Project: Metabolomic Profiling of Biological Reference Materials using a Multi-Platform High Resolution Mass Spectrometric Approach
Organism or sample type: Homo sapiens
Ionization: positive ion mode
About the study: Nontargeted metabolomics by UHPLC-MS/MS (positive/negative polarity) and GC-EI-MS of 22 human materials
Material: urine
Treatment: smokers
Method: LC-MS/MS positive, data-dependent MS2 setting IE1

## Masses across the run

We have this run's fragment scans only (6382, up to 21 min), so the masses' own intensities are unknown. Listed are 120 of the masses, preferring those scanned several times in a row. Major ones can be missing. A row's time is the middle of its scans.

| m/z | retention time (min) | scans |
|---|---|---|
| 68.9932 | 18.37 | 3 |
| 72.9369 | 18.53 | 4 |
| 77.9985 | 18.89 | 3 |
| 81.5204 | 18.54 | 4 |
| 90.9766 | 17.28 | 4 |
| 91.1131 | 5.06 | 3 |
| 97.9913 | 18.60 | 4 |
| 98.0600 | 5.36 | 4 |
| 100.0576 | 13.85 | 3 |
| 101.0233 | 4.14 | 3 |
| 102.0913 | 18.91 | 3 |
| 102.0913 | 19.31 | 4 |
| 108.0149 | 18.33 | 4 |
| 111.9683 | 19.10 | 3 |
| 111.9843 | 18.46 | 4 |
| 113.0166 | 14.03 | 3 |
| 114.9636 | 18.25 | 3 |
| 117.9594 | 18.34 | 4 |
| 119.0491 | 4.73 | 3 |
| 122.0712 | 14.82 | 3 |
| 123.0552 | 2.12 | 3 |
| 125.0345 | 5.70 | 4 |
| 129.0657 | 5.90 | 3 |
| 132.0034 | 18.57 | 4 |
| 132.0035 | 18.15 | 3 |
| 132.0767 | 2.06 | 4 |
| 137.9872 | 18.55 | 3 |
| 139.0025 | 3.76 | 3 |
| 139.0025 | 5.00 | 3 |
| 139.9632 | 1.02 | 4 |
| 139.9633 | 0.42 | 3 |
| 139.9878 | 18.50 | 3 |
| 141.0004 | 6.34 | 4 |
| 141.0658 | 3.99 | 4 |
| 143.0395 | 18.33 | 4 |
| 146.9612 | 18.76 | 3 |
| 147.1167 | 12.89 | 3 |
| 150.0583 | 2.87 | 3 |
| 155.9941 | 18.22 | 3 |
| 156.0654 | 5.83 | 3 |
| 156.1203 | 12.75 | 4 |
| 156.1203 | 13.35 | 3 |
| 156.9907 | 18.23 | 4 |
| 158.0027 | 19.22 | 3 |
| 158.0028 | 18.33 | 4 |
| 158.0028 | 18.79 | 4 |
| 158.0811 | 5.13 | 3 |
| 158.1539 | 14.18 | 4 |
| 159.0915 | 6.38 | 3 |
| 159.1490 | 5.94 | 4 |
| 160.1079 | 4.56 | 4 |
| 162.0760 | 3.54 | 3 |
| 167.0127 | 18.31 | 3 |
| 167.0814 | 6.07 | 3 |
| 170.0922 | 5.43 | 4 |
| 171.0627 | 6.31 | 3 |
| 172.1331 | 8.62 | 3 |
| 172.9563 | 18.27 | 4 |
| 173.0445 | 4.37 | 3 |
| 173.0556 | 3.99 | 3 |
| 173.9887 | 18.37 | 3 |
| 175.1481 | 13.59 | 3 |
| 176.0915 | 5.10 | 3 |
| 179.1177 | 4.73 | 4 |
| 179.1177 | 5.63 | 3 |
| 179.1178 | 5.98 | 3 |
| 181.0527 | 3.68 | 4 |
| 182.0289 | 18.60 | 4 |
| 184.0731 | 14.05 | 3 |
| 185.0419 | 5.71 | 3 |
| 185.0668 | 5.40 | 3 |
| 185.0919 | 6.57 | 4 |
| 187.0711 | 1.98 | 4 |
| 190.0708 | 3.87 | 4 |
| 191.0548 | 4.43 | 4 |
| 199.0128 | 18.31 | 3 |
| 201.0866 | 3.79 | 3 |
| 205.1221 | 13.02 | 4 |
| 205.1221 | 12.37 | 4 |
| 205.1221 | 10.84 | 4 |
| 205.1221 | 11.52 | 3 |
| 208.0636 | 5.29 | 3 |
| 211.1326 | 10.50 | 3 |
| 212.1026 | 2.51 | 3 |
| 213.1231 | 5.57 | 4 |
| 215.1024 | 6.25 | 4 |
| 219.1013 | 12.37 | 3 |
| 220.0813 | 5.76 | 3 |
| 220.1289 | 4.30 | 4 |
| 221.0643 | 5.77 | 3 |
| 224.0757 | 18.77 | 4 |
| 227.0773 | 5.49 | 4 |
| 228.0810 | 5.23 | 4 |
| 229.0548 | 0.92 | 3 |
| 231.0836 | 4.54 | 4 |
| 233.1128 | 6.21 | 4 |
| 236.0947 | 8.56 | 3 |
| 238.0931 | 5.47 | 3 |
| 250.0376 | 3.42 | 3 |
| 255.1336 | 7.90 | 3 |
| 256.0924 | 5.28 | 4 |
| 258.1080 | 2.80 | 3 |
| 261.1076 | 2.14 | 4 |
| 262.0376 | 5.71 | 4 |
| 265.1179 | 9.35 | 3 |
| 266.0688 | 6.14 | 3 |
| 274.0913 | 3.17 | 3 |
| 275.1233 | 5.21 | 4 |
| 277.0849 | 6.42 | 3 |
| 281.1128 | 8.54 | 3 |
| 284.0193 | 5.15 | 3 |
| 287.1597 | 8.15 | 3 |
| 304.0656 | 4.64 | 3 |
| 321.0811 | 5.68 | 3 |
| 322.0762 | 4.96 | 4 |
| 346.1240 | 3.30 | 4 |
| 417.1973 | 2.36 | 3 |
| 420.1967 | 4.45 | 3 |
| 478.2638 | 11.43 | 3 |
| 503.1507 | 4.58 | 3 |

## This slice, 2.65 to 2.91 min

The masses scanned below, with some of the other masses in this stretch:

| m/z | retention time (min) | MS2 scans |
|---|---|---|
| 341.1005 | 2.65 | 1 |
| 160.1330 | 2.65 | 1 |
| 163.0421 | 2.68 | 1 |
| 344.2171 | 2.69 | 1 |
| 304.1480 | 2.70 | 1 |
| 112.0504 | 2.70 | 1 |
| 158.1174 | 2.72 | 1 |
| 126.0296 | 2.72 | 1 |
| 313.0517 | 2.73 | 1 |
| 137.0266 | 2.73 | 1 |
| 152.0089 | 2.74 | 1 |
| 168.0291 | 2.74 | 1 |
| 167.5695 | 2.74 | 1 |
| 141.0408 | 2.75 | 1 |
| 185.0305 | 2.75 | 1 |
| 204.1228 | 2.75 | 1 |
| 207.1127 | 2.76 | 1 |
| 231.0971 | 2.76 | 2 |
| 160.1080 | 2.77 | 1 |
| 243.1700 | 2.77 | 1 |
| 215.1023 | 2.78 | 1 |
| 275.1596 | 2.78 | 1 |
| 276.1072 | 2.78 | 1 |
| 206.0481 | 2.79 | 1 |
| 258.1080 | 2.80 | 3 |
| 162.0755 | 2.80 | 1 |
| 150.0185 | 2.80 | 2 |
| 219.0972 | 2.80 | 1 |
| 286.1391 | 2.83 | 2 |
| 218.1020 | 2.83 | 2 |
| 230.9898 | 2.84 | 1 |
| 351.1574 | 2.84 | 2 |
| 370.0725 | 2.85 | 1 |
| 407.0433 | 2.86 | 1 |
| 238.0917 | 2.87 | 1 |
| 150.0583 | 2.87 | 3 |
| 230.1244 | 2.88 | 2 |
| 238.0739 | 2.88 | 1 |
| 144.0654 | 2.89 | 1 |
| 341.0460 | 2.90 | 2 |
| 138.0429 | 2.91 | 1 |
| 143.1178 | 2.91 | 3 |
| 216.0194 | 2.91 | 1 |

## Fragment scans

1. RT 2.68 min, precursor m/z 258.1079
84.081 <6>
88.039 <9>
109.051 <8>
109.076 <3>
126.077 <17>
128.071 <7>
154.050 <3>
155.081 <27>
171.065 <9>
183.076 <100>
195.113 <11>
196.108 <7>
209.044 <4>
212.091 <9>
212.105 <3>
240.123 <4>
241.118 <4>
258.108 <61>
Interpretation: Likely formula C10H15N3O5 ([M+H]+, ion C10H16N3O5+).
Fragment ions:
84.081 C5H10N+
88.039 C3H6NO2+
128.071 C6H10NO2+
155.081 C7H11N2O2+
171.065 C8H11O4+
183.076 C8H11N2O3+
196.108 C9H14N3O2+
258.108 precursor

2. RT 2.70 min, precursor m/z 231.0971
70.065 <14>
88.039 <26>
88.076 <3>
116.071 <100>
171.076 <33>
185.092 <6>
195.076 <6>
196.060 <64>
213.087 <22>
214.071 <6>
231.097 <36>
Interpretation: [M+H]+ of C9H14N2O5; probably Aspartyl-proline, NC(CC(=O)O)C(=O)N1CCCC1C(=O)O or a near isomer.
Fragment ions:
70.065 C4H8N+
88.039 C3H6NO2+
116.071 C5H10NO2+
171.076 C7H11N2O3+
185.092 C8H13N2O3+
195.076 C9H11N2O3+
196.060 C9H10NO4+
213.087 C9H13N2O4+
214.071 C9H12NO5+
231.097 precursor

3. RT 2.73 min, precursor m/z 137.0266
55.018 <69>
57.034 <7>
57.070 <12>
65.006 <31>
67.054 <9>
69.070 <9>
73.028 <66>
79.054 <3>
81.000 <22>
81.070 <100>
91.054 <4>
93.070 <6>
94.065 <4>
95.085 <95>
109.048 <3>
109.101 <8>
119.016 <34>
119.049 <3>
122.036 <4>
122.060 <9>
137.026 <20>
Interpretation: Ion formula probably C4H9O3S+.
Fragment ions:
55.018 C3H3O+
57.034 C3H5O+
57.070 C4H9+
65.006 CH5OS+
73.028 C3H5O2+
81.000 CH5O2S+
119.016 C4H7O2S+
137.026 precursor

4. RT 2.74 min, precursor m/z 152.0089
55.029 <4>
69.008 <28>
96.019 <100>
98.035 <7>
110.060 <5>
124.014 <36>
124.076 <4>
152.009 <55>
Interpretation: Likely formula C5HN3O3 ([M+H]+, ion C5H2N3O3+).
Fragment ions:
69.008 C2HN2O+
96.019 C3H2N3O+
124.014 C4H2N3O2+
152.009 precursor

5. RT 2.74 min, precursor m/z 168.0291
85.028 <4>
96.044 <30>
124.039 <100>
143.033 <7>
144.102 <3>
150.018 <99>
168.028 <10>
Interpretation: [M+H]+, C7H5NO4, O=C(O)c1cccnc1C(=O)O, quinolinic acid [level 2].
Fragment ions:
96.044 C5H6NO+
124.039 C6H6NO2+
150.018 C7H4NO3+
168.028 precursor

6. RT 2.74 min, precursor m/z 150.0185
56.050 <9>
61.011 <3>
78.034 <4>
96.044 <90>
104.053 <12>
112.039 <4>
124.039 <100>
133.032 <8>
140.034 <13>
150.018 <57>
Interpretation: Appears at about the same time as scan 5, and together they fit one molecule, C7H5NO4, as [M+H]+ there and [M+H-H2O]+ here. The ion is then C7H4NO3+.

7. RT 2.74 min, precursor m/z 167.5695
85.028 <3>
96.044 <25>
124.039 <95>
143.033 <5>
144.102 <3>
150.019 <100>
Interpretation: Unknown.

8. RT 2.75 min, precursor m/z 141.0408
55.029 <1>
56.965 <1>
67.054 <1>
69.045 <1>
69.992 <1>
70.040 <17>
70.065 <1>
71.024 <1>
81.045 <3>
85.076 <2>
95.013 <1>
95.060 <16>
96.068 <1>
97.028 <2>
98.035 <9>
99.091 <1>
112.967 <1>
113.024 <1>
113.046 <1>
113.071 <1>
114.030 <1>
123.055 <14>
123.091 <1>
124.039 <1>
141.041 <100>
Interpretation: Composition C4H5N4O2+; not identified further. Possibly formed in the source.

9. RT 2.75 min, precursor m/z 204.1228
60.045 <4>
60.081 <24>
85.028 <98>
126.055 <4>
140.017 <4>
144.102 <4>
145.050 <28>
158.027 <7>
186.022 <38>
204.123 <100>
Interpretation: Composition C9H18NO4+; not identified further. Class: Carboxylic acids and derivatives.
Fragment ions:
60.081 C3H10N+
85.028 C4H5O2+
145.050 C6H9O4+
204.123 precursor

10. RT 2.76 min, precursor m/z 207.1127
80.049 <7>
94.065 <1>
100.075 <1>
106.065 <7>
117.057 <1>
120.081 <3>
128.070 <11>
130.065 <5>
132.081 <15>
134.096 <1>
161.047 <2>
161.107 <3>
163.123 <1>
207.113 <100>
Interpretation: Likely formula C11H14N2O2 ([M+H]+, ion C11H15N2O2+).
Structure candidates for C11H14N2O2 [M+H]+, most likely first:
2-[(2S)-2-pyridin-3-ylpyrrolidin-1-yl]acetic acid, O=C(O)CN1CCCC1c1cccnc1: 0.11
1-methyl-5-pyridin-3-ylpyrrolidine-2-carboxylic acid, CN1C(C(=O)O)CCC1c1cccnc1: 0.04
none of these: 0.85
Fragment ions:
80.049 C5H6N+
94.065 C6H8N+
106.065 C7H8N+
120.081 C8H10N+
128.070 C6H10NO2+
130.065 C9H8N+
132.081 C9H10N+
134.096 C9H12N+
161.047 C9H7NO2+•
161.107 C10H13N2+
163.123 C10H15N2+
207.113 precursor

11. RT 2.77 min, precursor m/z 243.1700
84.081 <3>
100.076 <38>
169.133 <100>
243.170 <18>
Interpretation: Ion formula probably C12H23N2O3+.
Fragment ions:
100.076 C5H10NO+
169.133 C9H17N2O+
243.170 precursor

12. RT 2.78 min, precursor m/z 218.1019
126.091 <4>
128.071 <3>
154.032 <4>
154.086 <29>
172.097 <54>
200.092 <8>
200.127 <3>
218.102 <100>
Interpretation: Likely formula C9H15NO5 ([M+H]+, ion C9H16NO5+).
Structure candidates for C9H15NO5 [M+H]+, most likely first:
6-amino-3,3-dimethyl-2-oxoheptanedioic acid, CC(C)(CCC(N)C(=O)O)C(=O)C(=O)O: 0.12
NC(CCCCCC(=O)C(=O)O)C(=O)O (in silico): 0.08
2-amino-8-hydroxy-6,7-dioxononanoic acid, CC(O)C(=O)C(=O)CCCC(N)C(=O)O: 0.05
none of these: 0.75
Fragment ions:
126.091 C7H12NO+
128.071 C6H10NO2+
154.086 C8H12NO2+
172.097 C8H14NO3+
200.092 C9H14NO4+
218.102 precursor

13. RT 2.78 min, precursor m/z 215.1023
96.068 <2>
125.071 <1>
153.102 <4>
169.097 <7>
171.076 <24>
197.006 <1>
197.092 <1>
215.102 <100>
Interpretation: Likely formula C9H14N2O4 ([M+H]+, ion C9H15N2O4+).
Structure candidates for C9H14N2O4 [M+H]+, most likely first:
CC(O)C(O)(Cc1cncn1C)C(=O)O (in silico): 0.12
none of these: 0.88
Fragment ions:
125.071 C6H9N2O+
153.102 C8H13N2O+
169.097 C8H13N2O2+
171.076 C7H11N2O3+
197.092 C9H13N2O3+
215.102 precursor

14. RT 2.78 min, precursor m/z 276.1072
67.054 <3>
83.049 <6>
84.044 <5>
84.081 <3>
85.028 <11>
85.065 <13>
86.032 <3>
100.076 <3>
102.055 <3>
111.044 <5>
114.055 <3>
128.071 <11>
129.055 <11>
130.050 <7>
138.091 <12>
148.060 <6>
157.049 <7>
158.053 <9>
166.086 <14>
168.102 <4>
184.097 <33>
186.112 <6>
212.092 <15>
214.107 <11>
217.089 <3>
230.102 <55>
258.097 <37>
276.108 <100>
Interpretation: Composition C11H18NO7+; not identified further.
Fragment ions:
67.054 C5H7+
83.049 C5H7O+
84.044 C4H6NO+
84.081 C5H10N+
85.028 C4H5O2+
85.065 C5H9O+
100.076 C5H10NO+
102.055 C4H8NO2+
111.044 C6H7O2+
114.055 C5H8NO2+
128.071 C6H10NO2+
129.055 C6H9O3+
130.050 C5H8NO3+
138.091 C8H12NO+
148.060 C5H10NO4+
157.049 C7H9O4+
166.086 C9H12NO2+
168.102 C9H14NO2+
184.097 C9H14NO3+
186.112 C9H16NO3+
212.092 C10H14NO4+
214.107 C10H16NO4+
230.102 C10H16NO5+
258.097 C11H16NO6+
276.108 precursor

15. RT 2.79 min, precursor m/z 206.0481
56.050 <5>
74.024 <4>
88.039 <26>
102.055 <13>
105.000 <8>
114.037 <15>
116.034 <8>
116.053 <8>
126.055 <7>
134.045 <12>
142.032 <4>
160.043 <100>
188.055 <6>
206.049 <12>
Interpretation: Likely formula C7H11NO4S ([M+H]+, ion C7H12NO4S+).
Fragment ions:
56.050 C3H6N+
88.039 C3H6NO2+
102.055 C4H8NO2+
105.000 C3H5O2S+
114.037 C5H8NS+
116.034 C4H6NO3+
116.053 C5H10NS+
126.055 C6H8NO2+
134.045 C4H8NO4+
160.043 C6H10NO2S+
206.049 precursor

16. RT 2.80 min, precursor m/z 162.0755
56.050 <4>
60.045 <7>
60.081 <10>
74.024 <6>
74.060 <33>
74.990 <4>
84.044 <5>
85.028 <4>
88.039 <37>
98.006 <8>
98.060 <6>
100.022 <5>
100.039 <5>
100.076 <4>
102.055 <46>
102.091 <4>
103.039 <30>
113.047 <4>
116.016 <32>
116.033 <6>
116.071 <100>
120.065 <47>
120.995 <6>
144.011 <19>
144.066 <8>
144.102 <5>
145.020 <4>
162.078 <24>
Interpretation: Likely formula C6H11NO4 ([M+H]+, ion C6H12NO4+).
Fragment ions:
60.045 C2H6NO+
60.081 C3H10N+
74.024 C2H4NO2+
74.060 C3H8NO+
84.044 C4H6NO+
88.039 C3H6NO2+
98.060 C5H8NO+
100.039 C4H6NO2+
100.076 C5H10NO+
102.055 C4H8NO2+
103.039 C4H7O3+
116.033 C4H6NO3+
116.071 C5H10NO2+
120.065 C4H10NO3+
144.066 C6H10NO3+

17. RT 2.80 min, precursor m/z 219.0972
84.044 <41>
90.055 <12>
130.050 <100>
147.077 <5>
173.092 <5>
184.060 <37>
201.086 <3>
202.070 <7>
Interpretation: Likely formula C8H14N2O5 ([M+H]+, ion C8H15N2O5+).
Structure candidates for C8H14N2O5 [M+H]+, most likely first:
N-lactoylglutamine, CC(O)C(=O)NC(CCC(N)=O)C(=O)O: 0.49
none of these: 0.51
Fragment ions:
84.044 C4H6NO+
90.055 C3H8NO2+
130.050 C5H8NO3+
147.077 C5H11N2O3+
173.092 C7H13N2O3+
184.060 C8H10NO4+
202.070 C8H12NO5+

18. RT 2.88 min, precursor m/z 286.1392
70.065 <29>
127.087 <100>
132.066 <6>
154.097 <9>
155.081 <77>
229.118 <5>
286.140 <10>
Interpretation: [M+H]+ of C12H19N3O5; probably Glycyl-prolyl-hydroxyproline, NCC(=O)N1CCCC1C(=O)N1CC(O)CC1C(=O)O or a near isomer.
Fragment ions:
70.065 C4H8N+
127.087 C6H11N2O+
132.066 C5H10NO3+
154.097 C7H12N3O+
155.081 C7H11N2O2+
229.118 C10H17N2O4+
286.140 precursor

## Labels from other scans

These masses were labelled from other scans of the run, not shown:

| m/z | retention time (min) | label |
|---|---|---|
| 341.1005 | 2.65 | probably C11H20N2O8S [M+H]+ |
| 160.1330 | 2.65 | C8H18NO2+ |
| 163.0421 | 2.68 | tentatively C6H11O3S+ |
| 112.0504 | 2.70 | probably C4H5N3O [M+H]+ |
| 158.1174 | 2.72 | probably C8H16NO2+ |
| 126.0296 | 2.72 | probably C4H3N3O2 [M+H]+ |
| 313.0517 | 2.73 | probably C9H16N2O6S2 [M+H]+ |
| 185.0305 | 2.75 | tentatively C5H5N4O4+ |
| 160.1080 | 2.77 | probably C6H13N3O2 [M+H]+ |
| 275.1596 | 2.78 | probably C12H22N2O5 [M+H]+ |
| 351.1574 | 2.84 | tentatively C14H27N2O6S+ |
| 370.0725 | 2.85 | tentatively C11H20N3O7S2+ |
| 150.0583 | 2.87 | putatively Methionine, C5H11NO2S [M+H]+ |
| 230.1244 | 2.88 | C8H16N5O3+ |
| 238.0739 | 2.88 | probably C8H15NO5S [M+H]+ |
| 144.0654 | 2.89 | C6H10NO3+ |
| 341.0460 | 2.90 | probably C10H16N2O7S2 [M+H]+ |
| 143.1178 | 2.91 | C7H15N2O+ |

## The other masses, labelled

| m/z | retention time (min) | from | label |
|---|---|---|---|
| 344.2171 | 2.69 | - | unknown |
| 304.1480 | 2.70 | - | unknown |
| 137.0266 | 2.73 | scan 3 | tentatively C4H9O3S+ |
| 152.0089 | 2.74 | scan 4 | probably C5HN3O3 [M+H]+ |
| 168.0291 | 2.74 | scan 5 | putatively quinolinic acid, C7H5NO4 [M+H]+ |
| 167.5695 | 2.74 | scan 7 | unknown |
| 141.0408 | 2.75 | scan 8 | probably C4H5N4O2+ |
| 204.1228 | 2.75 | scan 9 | C9H18NO4+ |
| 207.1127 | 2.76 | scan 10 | probably C11H14N2O2 [M+H]+ |
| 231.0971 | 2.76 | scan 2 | likely Aspartyl-proline or an isomer, C9H14N2O5 [M+H]+ |
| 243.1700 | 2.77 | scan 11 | tentatively C12H23N2O3+ |
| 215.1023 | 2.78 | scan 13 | probably C9H14N2O4 [M+H]+ |
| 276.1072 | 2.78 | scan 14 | C11H18NO7+ |
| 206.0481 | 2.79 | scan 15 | probably C7H11NO4S [M+H]+ |
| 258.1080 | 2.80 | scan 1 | probably C10H15N3O5 [M+H]+ |
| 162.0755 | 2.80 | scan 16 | probably C6H11NO4 [M+H]+ |
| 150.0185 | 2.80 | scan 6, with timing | probably [M+H-H2O]+ of the molecule that gives 168.0291 (putatively quinolinic acid) |
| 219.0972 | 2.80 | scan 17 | probably C8H14N2O5 [M+H]+ |
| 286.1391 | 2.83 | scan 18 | likely Glycyl-prolyl-hydroxyproline or an isomer, C12H19N3O5 [M+H]+ |
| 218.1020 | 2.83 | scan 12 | probably C9H15NO5 [M+H]+ |
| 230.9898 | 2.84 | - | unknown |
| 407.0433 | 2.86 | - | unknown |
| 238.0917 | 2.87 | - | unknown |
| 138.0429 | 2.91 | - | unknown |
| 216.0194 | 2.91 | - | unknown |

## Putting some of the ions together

- At 2.74 min, 2 masses probably come from one molecule, putatively quinolinic acid (C7H5NO4): 168.0291 [M+H]+ and 150.0185 [M+H-H2O]+.